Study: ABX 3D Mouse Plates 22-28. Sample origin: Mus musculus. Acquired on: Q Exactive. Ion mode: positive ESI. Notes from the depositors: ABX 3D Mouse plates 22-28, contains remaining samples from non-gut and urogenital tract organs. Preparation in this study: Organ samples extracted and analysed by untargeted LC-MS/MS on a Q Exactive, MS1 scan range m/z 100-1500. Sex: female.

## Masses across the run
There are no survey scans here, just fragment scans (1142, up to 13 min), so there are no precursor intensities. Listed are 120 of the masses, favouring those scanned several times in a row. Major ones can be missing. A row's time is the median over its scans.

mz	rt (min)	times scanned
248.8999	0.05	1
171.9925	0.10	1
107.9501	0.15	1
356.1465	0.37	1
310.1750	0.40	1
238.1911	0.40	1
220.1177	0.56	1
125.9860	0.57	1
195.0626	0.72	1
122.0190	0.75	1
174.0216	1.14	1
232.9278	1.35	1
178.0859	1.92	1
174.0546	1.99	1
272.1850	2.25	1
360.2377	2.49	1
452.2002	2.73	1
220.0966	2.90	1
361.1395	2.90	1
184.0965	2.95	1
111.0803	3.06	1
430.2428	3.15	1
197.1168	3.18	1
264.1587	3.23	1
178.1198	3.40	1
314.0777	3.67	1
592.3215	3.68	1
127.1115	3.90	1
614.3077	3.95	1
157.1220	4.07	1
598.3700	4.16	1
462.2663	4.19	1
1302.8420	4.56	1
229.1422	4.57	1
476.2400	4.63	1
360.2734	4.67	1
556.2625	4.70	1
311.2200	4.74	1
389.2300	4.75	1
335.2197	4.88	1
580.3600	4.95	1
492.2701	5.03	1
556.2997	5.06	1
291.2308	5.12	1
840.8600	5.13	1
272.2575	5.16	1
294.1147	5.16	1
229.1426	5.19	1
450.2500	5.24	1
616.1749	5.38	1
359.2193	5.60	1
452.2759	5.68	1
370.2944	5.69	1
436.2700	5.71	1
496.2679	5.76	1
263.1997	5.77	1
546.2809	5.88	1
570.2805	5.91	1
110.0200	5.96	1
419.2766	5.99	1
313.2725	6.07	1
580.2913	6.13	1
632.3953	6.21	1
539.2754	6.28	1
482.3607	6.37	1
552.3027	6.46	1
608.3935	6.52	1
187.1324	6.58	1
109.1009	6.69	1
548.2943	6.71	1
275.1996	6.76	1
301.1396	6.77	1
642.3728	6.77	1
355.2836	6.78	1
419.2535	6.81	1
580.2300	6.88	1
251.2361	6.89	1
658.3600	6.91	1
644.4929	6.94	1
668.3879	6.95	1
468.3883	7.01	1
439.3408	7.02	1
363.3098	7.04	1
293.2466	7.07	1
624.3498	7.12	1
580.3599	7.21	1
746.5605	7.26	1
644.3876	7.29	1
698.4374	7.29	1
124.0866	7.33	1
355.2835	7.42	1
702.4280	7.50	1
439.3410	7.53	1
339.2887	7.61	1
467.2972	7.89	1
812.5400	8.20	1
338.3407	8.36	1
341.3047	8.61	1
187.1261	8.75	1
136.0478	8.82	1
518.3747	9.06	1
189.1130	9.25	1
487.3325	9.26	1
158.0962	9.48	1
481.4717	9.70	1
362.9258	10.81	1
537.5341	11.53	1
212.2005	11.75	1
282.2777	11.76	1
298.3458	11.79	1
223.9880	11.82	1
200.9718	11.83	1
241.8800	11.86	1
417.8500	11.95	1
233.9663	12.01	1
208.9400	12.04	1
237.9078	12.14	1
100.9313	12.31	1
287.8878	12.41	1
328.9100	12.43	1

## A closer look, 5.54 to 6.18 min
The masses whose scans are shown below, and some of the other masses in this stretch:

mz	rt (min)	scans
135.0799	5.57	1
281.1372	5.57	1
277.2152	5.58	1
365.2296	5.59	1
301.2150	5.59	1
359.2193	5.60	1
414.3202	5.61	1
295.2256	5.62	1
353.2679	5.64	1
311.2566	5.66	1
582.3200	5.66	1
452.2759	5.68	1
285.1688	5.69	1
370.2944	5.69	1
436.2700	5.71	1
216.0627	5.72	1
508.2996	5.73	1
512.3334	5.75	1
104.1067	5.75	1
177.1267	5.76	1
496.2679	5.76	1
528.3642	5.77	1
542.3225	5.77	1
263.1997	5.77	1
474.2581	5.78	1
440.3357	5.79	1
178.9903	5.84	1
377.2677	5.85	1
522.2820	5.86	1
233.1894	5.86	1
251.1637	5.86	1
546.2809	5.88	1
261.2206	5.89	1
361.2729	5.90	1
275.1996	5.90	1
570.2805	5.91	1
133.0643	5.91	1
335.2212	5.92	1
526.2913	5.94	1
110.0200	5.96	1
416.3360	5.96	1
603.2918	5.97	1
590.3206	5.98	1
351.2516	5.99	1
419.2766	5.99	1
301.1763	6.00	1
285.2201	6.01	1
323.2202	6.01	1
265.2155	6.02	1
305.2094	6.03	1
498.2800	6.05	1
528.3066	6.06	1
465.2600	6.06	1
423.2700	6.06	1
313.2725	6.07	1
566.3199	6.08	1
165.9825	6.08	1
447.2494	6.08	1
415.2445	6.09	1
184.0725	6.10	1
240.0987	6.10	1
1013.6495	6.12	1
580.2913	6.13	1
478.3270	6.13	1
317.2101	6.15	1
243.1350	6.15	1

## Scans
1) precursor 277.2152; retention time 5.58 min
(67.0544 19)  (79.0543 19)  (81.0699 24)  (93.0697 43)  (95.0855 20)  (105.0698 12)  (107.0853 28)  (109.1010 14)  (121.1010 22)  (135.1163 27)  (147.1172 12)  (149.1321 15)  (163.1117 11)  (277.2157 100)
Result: The ion is C18H29O2+. Estimated probability 1.00.
Fragment ions:
277.2157 = C18H29O2+ (precursor)
163.1117 = C11H15O+ (C7H14O lost)
149.1321 = C11H17+ (C7H12O2 lost)
147.1172 = C11H15+ (C7H14O2 lost)
135.1163 = C10H15+ (C8H14O2 lost)
121.1010 = C9H13+ (C9H16O2 lost)
109.1010 = C8H13+ (C10H16O2 lost)
107.0853 = C8H11+ (C10H18O2 lost)
105.0698 = C8H9+ (C10H20O2 lost)
95.0855 = C7H11+ (C11H18O2 lost)
93.0697 = C7H9+ (C11H20O2 lost)
81.0699 = C6H9+ (C12H20O2 lost)
79.0543 = C6H7+ (C12H22O2 lost)
67.0544 = C5H7+

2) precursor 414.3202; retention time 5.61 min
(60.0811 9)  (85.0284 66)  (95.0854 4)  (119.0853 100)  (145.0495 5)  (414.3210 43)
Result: Lipid: CAR 16:1;O (C23H43NO5, [M+H]+). Only the carbons, unsaturation and extra oxygens of the chain are known.
Fragment ions:
414.3210 = C23H44NO5+ (precursor)
145.0495 = C6H9O4+
119.0853 = C9H11+
95.0854 = C7H11+
85.0284 = C4H5O2+
60.0811 = C3H10N+

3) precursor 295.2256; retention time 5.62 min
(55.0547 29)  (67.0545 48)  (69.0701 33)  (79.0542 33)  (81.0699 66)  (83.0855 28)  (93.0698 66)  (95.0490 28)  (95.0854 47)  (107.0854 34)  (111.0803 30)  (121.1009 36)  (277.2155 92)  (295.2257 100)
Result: The ion is C18H31O3+. Estimated probability 1.00.
Fragment ions:
295.2257 = C18H31O3+ (precursor)
277.2155 = C18H29O2+ (H2O lost)
121.1009 = C9H13+ (C9H18O3 lost)
111.0803 = C7H11O+ (C11H20O2 lost)
107.0854 = C8H11+ (C10H20O3 lost)
95.0854 = C7H11+
95.0490 = C6H7O+
93.0698 = C7H9+
83.0855 = C6H11+
81.0699 = C6H9+
79.0542 = C6H7+
69.0701 = C5H9+
67.0545 = C5H7+
55.0547 = C4H7+

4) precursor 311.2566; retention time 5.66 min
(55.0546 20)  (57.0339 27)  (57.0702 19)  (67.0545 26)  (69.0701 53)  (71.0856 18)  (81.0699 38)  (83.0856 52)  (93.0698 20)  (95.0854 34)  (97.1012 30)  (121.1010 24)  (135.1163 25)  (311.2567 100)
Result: The ion is C19H35O3+. Estimated probability 1.00. Likely class: Glycerolipids. Possibly formed in the source.
Fragment ions:
311.2567 = C19H35O3+ (precursor)
135.1163 = C10H15+ (C9H20O3 lost)
121.1010 = C9H13+ (C10H22O3 lost)
97.1012 = C7H13+
95.0854 = C7H11+
93.0698 = C7H9+
83.0856 = C6H11+
81.0699 = C6H9+
71.0856 = C5H11+
69.0701 = C5H9+
67.0545 = C5H7+
57.0702 = C4H9+
57.0339 = C3H5O+
55.0546 = C4H7+

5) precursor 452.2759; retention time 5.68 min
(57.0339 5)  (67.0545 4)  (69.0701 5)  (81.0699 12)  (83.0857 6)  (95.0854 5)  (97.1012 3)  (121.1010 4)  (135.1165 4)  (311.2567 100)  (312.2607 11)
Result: Elutes with scan 2, and together they fit one molecule, C23H43NO5, as [M+H]+ there and [M+K]+ here. Without that clue: LPE 16:1, C21H42NO7P, [M+H]+; lysophosphatidylethanolamine by its class-specific fragments.
Fragment ions:
311.2567 = C19H35O3+ (C2H8NO4P lost)
95.0854 = C7H11+
83.0857 = C6H11+
81.0699 = C6H9+
69.0701 = C5H9+
57.0339 = C3H5O+

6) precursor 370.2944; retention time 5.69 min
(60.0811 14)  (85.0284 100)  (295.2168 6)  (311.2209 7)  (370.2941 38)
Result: [M+H]+ of CAR 14:1, C21H39NO4 (rule-based lipid annotation).
Fragment ions:
370.2941 = C21H40NO4+ (precursor)
311.2209 = C18H31O4+ (C3H9N lost)
85.0284 = C4H5O2+
60.0811 = C3H10N+

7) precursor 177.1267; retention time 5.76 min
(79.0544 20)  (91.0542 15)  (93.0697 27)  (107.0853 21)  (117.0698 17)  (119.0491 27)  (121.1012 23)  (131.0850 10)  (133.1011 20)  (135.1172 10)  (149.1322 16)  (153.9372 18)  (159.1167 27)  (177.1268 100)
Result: The ion is C12H17O+. Possibly formed in the source. Estimated probability 1.00.
Fragment ions:
177.1268 = C12H17O+ (precursor)
159.1167 = C12H15+ (H2O lost)
149.1322 = C11H17+ (CO lost)
135.1172 = C10H15+ (C2H2O lost)
133.1011 = C10H13+ (C2H4O lost)
131.0850 = C10H11+ (C2H6O lost)
121.1012 = C9H13+ (C3H4O lost)
119.0491 = C8H7O+ (C4H10 lost)
117.0698 = C9H9+ (C3H8O lost)
107.0853 = C8H11+ (C4H6O lost)
93.0697 = C7H9+ (C5H8O lost)
91.0542 = C7H7+ (C5H10O lost)
79.0544 = C6H7+ (C6H10O lost)

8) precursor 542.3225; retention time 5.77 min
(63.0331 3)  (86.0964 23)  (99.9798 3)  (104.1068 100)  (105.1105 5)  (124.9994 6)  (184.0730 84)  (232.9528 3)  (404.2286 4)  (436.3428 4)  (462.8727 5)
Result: Level 3: LPC 20:5 | C28H48NO7P | [M+H]+. Double-bond position and branching are not determined.
Fragment ions:
184.0730 = C5H15NO4P+
124.9994 = C2H6O4P+
104.1068 = C5H14NO+
86.0964 = C5H12N+

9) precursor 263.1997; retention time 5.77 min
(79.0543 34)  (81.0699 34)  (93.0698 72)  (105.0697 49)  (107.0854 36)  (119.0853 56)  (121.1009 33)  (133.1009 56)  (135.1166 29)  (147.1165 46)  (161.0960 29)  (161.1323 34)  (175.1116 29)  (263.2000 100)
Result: The ion is C17H27O2+. Estimated probability 1.00.
Fragment ions:
263.2000 = C17H27O2+ (precursor)
175.1116 = C12H15O+ (C5H12O lost)
161.1323 = C12H17+ (C5H10O2 lost)
161.0960 = C11H13O+ (C6H14O lost)
147.1165 = C11H15+ (C6H12O2 lost)
135.1166 = C10H15+ (C7H12O2 lost)
133.1009 = C10H13+ (C7H14O2 lost)
121.1009 = C9H13+ (C8H14O2 lost)
119.0853 = C9H11+ (C8H16O2 lost)
107.0854 = C8H11+ (C9H16O2 lost)
105.0697 = C8H9+ (C9H18O2 lost)
93.0698 = C7H9+ (C10H18O2 lost)
81.0699 = C6H9+ (C11H18O2 lost)
79.0543 = C6H7+ (C11H20O2 lost)

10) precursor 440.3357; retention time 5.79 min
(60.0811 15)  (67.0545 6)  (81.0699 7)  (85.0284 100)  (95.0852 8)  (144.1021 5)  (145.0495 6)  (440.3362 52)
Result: [M+H]+ of CAR 18:2;O, C25H45NO5 (rule-based lipid annotation).
Fragment ions:
440.3362 = C25H46NO5+ (precursor)
145.0495 = C6H9O4+
144.1021 = C7H14NO2+
95.0852 = C7H11+
85.0284 = C4H5O2+
81.0699 = C6H9+
67.0545 = C5H7+
60.0811 = C3H10N+

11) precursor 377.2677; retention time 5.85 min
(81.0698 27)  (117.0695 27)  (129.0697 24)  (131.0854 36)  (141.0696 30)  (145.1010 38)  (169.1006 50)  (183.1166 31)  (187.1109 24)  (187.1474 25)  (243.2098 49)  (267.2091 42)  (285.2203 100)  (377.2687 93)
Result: The ion is C23H37O4+. Estimated probability 0.99.
Fragment ions:
377.2687 = C23H37O4+ (precursor)
285.2203 = C20H29O+ (C3H8O3 lost)
243.2098 = C18H27+ (C5H10O4 lost)
187.1474 = C14H19+ (C9H18O4 lost)
187.1109 = C13H15O+ (C10H22O3 lost)
183.1166 = C14H15+
169.1006 = C13H13+
145.1010 = C11H13+
141.0696 = C11H9+
131.0854 = C10H11+
129.0697 = C10H9+
117.0695 = C9H9+
81.0698 = C6H9+

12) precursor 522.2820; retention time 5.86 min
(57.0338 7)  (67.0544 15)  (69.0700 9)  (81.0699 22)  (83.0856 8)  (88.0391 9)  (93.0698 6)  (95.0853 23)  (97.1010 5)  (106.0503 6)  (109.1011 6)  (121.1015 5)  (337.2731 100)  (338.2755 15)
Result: The ion is C24H45NO9P+. Estimated probability 0.99. Likely class: Glycerophospholipids.
Fragment ions:
337.2731 = C21H37O3+ (C3H8NO6P lost)
121.1015 = C9H13+
109.1011 = C8H13+
106.0503 = C3H8NO3+
97.1010 = C7H13+
95.0853 = C7H11+
93.0698 = C7H9+
88.0391 = C3H6NO2+
83.0856 = C6H11+
81.0699 = C6H9+
69.0700 = C5H9+
67.0544 = C5H7+
57.0338 = C3H5O+

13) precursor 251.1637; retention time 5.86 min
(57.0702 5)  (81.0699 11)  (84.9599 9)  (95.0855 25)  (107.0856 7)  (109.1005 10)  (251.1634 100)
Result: The ion is C15H23O3+. Estimated probability 0.99.
Fragment ions:
251.1634 = C15H23O3+ (precursor)
109.1005 = C8H13+ (C7H10O3 lost)
107.0856 = C8H11+ (C7H12O3 lost)
95.0855 = C7H11+ (C8H12O3 lost)
81.0699 = C6H9+ (C9H14O3 lost)
57.0702 = C4H9+ (C11H14O3 lost)
Structure candidates for C15H22O3 [M+H]+, most likely first:
CC1=CC(CC2=CC(=O)OC2O)C(C(C)C)CC1 0.09
Blennin C, CC(CC1=C(CO)COC1=O)C1=CCC(C)(C)C1 0.07
other 0.84

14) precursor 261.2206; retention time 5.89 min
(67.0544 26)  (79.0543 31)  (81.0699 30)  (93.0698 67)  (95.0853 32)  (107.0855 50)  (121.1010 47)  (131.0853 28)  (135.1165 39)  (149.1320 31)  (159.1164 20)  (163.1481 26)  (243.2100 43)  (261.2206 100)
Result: The ion is C18H29O+. Estimated probability 1.00.
Fragment ions:
261.2206 = C18H29O+ (precursor)
243.2100 = C18H27+ (H2O lost)
163.1481 = C12H19+ (C6H10O lost)
159.1164 = C12H15+ (C6H14O lost)
149.1320 = C11H17+ (C7H12O lost)
135.1165 = C10H15+ (C8H14O lost)
131.0853 = C10H11+ (C8H18O lost)
121.1010 = C9H13+ (C9H16O lost)
107.0855 = C8H11+ (C10H18O lost)
95.0853 = C7H11+ (C11H18O lost)
93.0698 = C7H9+ (C11H20O lost)
81.0699 = C6H9+ (C12H20O lost)
79.0543 = C6H7+ (C12H22O lost)
67.0544 = C5H7+ (C13H22O lost)

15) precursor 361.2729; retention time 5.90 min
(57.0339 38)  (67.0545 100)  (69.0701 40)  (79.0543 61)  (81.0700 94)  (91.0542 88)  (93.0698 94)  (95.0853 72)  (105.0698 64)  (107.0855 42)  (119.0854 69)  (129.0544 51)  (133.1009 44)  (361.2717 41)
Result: The ion is C23H37O3+. Estimated probability 1.00.
Fragment ions:
361.2717 = C23H37O3+ (precursor)
133.1009 = C10H13+
129.0544 = C6H9O3+
119.0854 = C9H11+
107.0855 = C8H11+
105.0698 = C8H9+
95.0853 = C7H11+
93.0698 = C7H9+
91.0542 = C7H7+
81.0700 = C6H9+
79.0543 = C6H7+
69.0701 = C5H9+
67.0545 = C5H7+
57.0339 = C3H5O+

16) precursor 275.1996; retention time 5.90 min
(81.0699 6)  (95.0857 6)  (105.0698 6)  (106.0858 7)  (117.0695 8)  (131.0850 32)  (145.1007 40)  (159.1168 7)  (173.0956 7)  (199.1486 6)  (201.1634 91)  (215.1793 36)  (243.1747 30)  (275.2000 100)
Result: The ion is C18H27O2+. Estimated probability 0.99.
Fragment ions:
275.2000 = C18H27O2+ (precursor)
243.1747 = C17H23O+ (CH4O lost)
215.1793 = C16H23+ (C2H4O2 lost)
201.1634 = C15H21+ (C3H6O2 lost)
199.1486 = C15H19+ (C3H8O2 lost)
173.0956 = C12H13O+ (C6H14O lost)
159.1168 = C12H15+ (C6H12O2 lost)
145.1007 = C11H13+ (C7H14O2 lost)
131.0850 = C10H11+ (C8H16O2 lost)
117.0695 = C9H9+ (C9H18O2 lost)
105.0698 = C8H9+ (C10H18O2 lost)
95.0857 = C7H11+ (C11H16O2 lost)
81.0699 = C6H9+ (C12H18O2 lost)

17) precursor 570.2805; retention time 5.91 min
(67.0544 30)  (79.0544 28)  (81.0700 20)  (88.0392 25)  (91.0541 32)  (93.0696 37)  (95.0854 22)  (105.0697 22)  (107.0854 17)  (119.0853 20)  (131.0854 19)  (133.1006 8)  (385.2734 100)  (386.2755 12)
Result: C28H44NO9P, [M+H]+: LPS 22:6 or an isomer (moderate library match). The chain is known only by its carbons and double bonds. Class: lysophosphatidylserine.
Fragment ions:
385.2734 = C25H37O3+ (C3H8NO6P lost)
133.1006 = C10H13+
131.0854 = C10H11+
119.0853 = C9H11+
107.0854 = C8H11+
105.0697 = C8H9+
95.0854 = C7H11+
93.0696 = C7H9+
91.0541 = C7H7+

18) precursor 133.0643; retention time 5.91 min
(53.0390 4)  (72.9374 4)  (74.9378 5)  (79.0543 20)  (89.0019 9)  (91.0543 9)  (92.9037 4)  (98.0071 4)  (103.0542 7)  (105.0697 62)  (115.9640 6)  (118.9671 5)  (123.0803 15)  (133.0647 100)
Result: The ion is C9H9O+. Estimated probability 1.00. Likely class: Benzene and substituted derivatives.
Fragment ions:
133.0647 = C9H9O+ (precursor)
105.0697 = C8H9+ (CO lost)
103.0542 = C8H7+ (CH2O lost)
91.0543 = C7H7+ (C2H2O lost)
79.0543 = C6H7+ (C3H2O lost)
53.0390 = C4H5+ (C5H4O lost)

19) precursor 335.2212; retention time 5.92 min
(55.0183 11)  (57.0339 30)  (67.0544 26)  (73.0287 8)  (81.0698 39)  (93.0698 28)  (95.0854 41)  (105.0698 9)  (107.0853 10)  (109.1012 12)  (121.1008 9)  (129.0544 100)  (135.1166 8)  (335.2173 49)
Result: The ion is C20H31O4+. Estimated probability 0.99.
Fragment ions:
335.2173 = C20H31O4+ (precursor)
135.1166 = C10H15+
129.0544 = C6H9O3+
121.1008 = C9H13+
109.1012 = C8H13+
107.0853 = C8H11+
105.0698 = C8H9+
95.0854 = C7H11+
93.0698 = C7H9+
81.0698 = C6H9+
73.0287 = C3H5O2+
67.0544 = C5H7+
57.0339 = C3H5O+
55.0183 = C3H3O+

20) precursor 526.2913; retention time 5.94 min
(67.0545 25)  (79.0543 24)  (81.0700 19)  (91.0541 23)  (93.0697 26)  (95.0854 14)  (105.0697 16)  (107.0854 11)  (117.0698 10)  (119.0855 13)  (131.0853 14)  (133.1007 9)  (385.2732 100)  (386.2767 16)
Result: lysophosphatidylethanolamine; LPE 22:6; C27H44NO7P; [M+H]+. The chain is known only by its carbons and double bonds.
Fragment ions:
385.2732 = C25H37O3+ (C2H8NO4P lost)
133.1007 = C10H13+
131.0853 = C10H11+
119.0855 = C9H11+
117.0698 = C9H9+
107.0854 = C8H11+
105.0697 = C8H9+
95.0854 = C7H11+
93.0697 = C7H9+
91.0541 = C7H7+
81.0700 = C6H9+
79.0543 = C6H7+
67.0545 = C5H7+

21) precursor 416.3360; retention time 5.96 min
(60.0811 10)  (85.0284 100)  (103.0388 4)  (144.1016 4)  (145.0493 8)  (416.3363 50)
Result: Level 3: CAR 16:0;O | C23H45NO5 | [M+H]+.
Fragment ions:
416.3363 = C23H46NO5+ (precursor)
145.0493 = C6H9O4+
85.0284 = C4H5O2+
60.0811 = C3H10N+

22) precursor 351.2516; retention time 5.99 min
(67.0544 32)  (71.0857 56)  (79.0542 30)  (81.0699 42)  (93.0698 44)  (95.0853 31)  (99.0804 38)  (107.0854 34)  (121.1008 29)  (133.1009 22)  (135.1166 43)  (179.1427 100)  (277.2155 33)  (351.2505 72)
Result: The ion is C21H35O4+. Estimated probability 1.00.
Fragment ions:
351.2505 = C21H35O4+ (precursor)
277.2155 = C18H29O2+ (C3H6O2 lost)
179.1427 = C12H19O+ (C9H16O3 lost)
135.1166 = C10H15+
133.1009 = C10H13+
121.1008 = C9H13+
107.0854 = C8H11+
99.0804 = C6H11O+
95.0853 = C7H11+
93.0698 = C7H9+
81.0699 = C6H9+
79.0542 = C6H7+
71.0857 = C5H11+
67.0544 = C5H7+

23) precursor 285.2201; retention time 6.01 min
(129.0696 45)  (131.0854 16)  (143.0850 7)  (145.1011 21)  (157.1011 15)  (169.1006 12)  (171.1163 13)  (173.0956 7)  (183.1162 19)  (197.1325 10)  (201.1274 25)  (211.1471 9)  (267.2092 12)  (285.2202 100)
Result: The ion is C20H29O+. Estimated probability 1.00.
Fragment ions:
285.2202 = C20H29O+ (precursor)
211.1471 = C16H19+ (C4H10O lost)
201.1274 = C14H17O+ (C6H12 lost)
197.1325 = C15H17+ (C5H12O lost)
183.1162 = C14H15+ (C6H14O lost)
173.0956 = C12H13O+ (C8H16 lost)
171.1163 = C13H15+ (C7H14O lost)
169.1006 = C13H13+ (C7H16O lost)
157.1011 = C12H13+ (C8H16O lost)
145.1011 = C11H13+ (C9H16O lost)
143.0850 = C11H11+ (C9H18O lost)
131.0854 = C10H11+ (C10H18O lost)
129.0696 = C10H9+ (C10H20O lost)

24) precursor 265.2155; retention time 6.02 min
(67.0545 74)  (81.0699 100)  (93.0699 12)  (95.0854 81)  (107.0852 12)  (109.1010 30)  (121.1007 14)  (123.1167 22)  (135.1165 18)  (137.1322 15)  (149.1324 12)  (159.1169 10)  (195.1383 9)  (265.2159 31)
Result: The ion is C17H29O2+. Estimated probability 1.00.
Fragment ions:
265.2159 = C17H29O2+ (precursor)
195.1383 = C12H19O2+ (C5H10 lost)
149.1324 = C11H17+ (C6H12O2 lost)
137.1322 = C10H17+ (C7H12O2 lost)
135.1165 = C10H15+ (C7H14O2 lost)
123.1167 = C9H15+ (C8H14O2 lost)
121.1007 = C9H13+ (C8H16O2 lost)
109.1010 = C8H13+ (C9H16O2 lost)
107.0852 = C8H11+ (C9H18O2 lost)
95.0854 = C7H11+ (C10H18O2 lost)
93.0699 = C7H9+ (C10H20O2 lost)
81.0699 = C6H9+ (C11H20O2 lost)
67.0545 = C5H7+ (C12H22O2 lost)

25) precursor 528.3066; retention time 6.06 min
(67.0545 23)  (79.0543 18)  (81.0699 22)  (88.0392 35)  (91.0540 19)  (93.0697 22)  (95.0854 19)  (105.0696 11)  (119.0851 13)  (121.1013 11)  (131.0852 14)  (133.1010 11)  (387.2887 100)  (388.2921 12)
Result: [M+H]+ of LPE 22:5, C27H46NO7P (rule-based lipid annotation).
Fragment ions:
387.2887 = C25H39O3+ (C2H8NO4P lost)
133.1010 = C10H13+
131.0852 = C10H11+
121.1013 = C9H13+
119.0851 = C9H11+
105.0696 = C8H9+
95.0854 = C7H11+
93.0697 = C7H9+
91.0540 = C7H7+
88.0392 = C3H6NO2+
81.0699 = C6H9+
79.0543 = C6H7+
67.0545 = C5H7+

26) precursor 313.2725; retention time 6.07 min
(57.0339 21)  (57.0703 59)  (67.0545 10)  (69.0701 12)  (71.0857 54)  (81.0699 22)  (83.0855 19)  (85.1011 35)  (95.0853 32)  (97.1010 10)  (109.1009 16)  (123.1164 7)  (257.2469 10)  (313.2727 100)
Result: The ion is C19H37O3+. Estimated probability 1.00. Likely class: Glycerolipids.
Fragment ions:
313.2727 = C19H37O3+ (precursor)
257.2469 = C16H33O2+ (C3H4O lost)
123.1164 = C9H15+ (C10H22O3 lost)
109.1009 = C8H13+
97.1010 = C7H13+
95.0853 = C7H11+
85.1011 = C6H13+
83.0855 = C6H11+
81.0699 = C6H9+
71.0857 = C5H11+
69.0701 = C5H9+
67.0545 = C5H7+
57.0703 = C4H9+
57.0339 = C3H5O+

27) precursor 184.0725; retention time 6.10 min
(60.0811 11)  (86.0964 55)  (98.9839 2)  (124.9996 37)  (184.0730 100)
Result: The ion is C5H15NO4P+. Estimated probability 1.00.
Fragment ions:
184.0730 = C5H15NO4P+ (precursor)
124.9996 = C2H6O4P+ (C3H9N lost)
86.0964 = C5H12N+ (H3PO4 lost)
60.0811 = C3H10N+ (C2H5O4P lost)

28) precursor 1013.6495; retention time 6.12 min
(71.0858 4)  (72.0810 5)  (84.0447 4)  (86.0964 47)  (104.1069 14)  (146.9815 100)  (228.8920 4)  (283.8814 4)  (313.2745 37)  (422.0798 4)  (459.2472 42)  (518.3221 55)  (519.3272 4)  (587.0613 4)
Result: The ion is C48H100N2NaO14P2+. Estimated probability 0.99. Likely class: Glycerophospholipids.
Fragment ions:
146.9815 = C2H5NaO4P+
104.1069 = C5H14NO+
86.0964 = C5H12N+
72.0810 = C4H10N+

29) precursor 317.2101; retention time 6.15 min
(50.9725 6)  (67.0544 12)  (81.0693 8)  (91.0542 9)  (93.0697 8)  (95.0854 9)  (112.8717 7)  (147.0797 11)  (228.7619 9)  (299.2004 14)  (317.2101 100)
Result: The ion is C20H29O3+. Estimated probability 1.00.
Fragment ions:
317.2101 = C20H29O3+ (precursor)
299.2004 = C20H27O2+ (H2O lost)
147.0797 = C10H11O+ (C10H18O2 lost)
95.0854 = C7H11+
93.0697 = C7H9+
91.0542 = C7H7+
81.0693 = C6H9+
67.0544 = C5H7+

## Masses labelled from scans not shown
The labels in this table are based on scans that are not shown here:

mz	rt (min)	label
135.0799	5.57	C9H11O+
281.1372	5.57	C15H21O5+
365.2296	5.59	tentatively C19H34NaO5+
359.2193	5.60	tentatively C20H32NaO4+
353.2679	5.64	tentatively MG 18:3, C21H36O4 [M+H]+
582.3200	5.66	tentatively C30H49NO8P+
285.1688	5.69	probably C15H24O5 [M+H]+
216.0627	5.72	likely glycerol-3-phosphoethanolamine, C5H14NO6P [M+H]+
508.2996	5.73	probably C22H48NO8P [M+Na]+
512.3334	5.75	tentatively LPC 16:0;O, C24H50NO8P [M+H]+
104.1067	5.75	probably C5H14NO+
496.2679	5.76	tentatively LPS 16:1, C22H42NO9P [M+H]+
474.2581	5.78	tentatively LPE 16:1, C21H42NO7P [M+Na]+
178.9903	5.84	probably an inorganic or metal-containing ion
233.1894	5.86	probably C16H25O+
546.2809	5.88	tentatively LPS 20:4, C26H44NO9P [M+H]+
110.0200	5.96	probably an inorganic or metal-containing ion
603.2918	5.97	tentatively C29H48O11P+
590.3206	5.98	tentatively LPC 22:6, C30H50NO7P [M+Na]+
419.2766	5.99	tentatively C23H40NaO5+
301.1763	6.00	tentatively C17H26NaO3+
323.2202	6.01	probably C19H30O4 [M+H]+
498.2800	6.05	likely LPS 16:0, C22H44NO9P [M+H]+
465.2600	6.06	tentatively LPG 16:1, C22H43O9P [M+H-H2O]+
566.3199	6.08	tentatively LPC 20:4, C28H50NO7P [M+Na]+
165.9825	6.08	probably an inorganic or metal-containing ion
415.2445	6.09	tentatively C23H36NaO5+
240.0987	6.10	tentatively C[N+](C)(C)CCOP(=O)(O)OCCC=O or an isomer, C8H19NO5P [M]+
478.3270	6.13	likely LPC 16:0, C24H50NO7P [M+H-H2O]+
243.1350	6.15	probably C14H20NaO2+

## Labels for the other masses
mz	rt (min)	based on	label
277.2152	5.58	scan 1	C18H29O2+
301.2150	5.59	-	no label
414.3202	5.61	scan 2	CAR 16:1;O, C23H43NO5 [M+H]+
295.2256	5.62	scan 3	C18H31O3+
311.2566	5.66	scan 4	C19H35O3+
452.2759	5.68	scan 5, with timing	LPE 16:1, C21H42NO7P [M+H]+, though it may just be [M+K]+ of the molecule that gives 414.3202 (CAR 16:1;O)
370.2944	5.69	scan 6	CAR 14:1, C21H39NO4 [M+H]+
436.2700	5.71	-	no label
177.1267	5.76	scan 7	C12H17O+
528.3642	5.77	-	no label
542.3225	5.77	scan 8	LPC 20:5, C28H48NO7P [M+H]+
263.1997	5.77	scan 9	C17H27O2+
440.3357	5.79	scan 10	CAR 18:2;O, C25H45NO5 [M+H]+
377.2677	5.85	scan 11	C23H37O4+
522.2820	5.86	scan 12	C24H45NO9P+
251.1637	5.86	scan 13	C15H23O3+
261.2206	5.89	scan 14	C18H29O+
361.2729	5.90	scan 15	C23H37O3+
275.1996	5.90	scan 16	C18H27O2+
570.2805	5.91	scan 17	tentatively LPS 22:6 or an isomer, C28H44NO9P [M+H]+
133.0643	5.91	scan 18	C9H9O+
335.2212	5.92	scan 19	C20H31O4+
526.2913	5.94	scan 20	LPE 22:6, C27H44NO7P [M+H]+
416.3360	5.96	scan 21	CAR 16:0;O, C23H45NO5 [M+H]+
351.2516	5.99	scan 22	C21H35O4+
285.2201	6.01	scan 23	C20H29O+
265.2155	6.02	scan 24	C17H29O2+
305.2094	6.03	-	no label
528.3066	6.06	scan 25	LPE 22:5, C27H46NO7P [M+H]+
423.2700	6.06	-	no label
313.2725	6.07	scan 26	C19H37O3+
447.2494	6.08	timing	probably [M+H-2H2O]+ of the molecule that gives 465.2600 (tentatively LPG 16:1)
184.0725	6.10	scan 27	C5H15NO4P+
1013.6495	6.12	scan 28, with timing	probably [2M+Na]+ of the molecule that gives 478.3270 (likely LPC 16:0)
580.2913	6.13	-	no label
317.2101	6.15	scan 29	C20H29O3+

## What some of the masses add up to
- At 6.06 min, 2 masses probably come from one molecule, tentatively LPG 16:1 (C22H43O9P): 465.2600 [M+H-H2O]+ and 447.2494 [M+H-2H2O]+.
- At 6.13 min, 2 masses probably come from one molecule, likely LPC 16:0 (C24H50NO7P): 478.3270 [M+H-H2O]+ and 1013.6495 [2M+Na]+.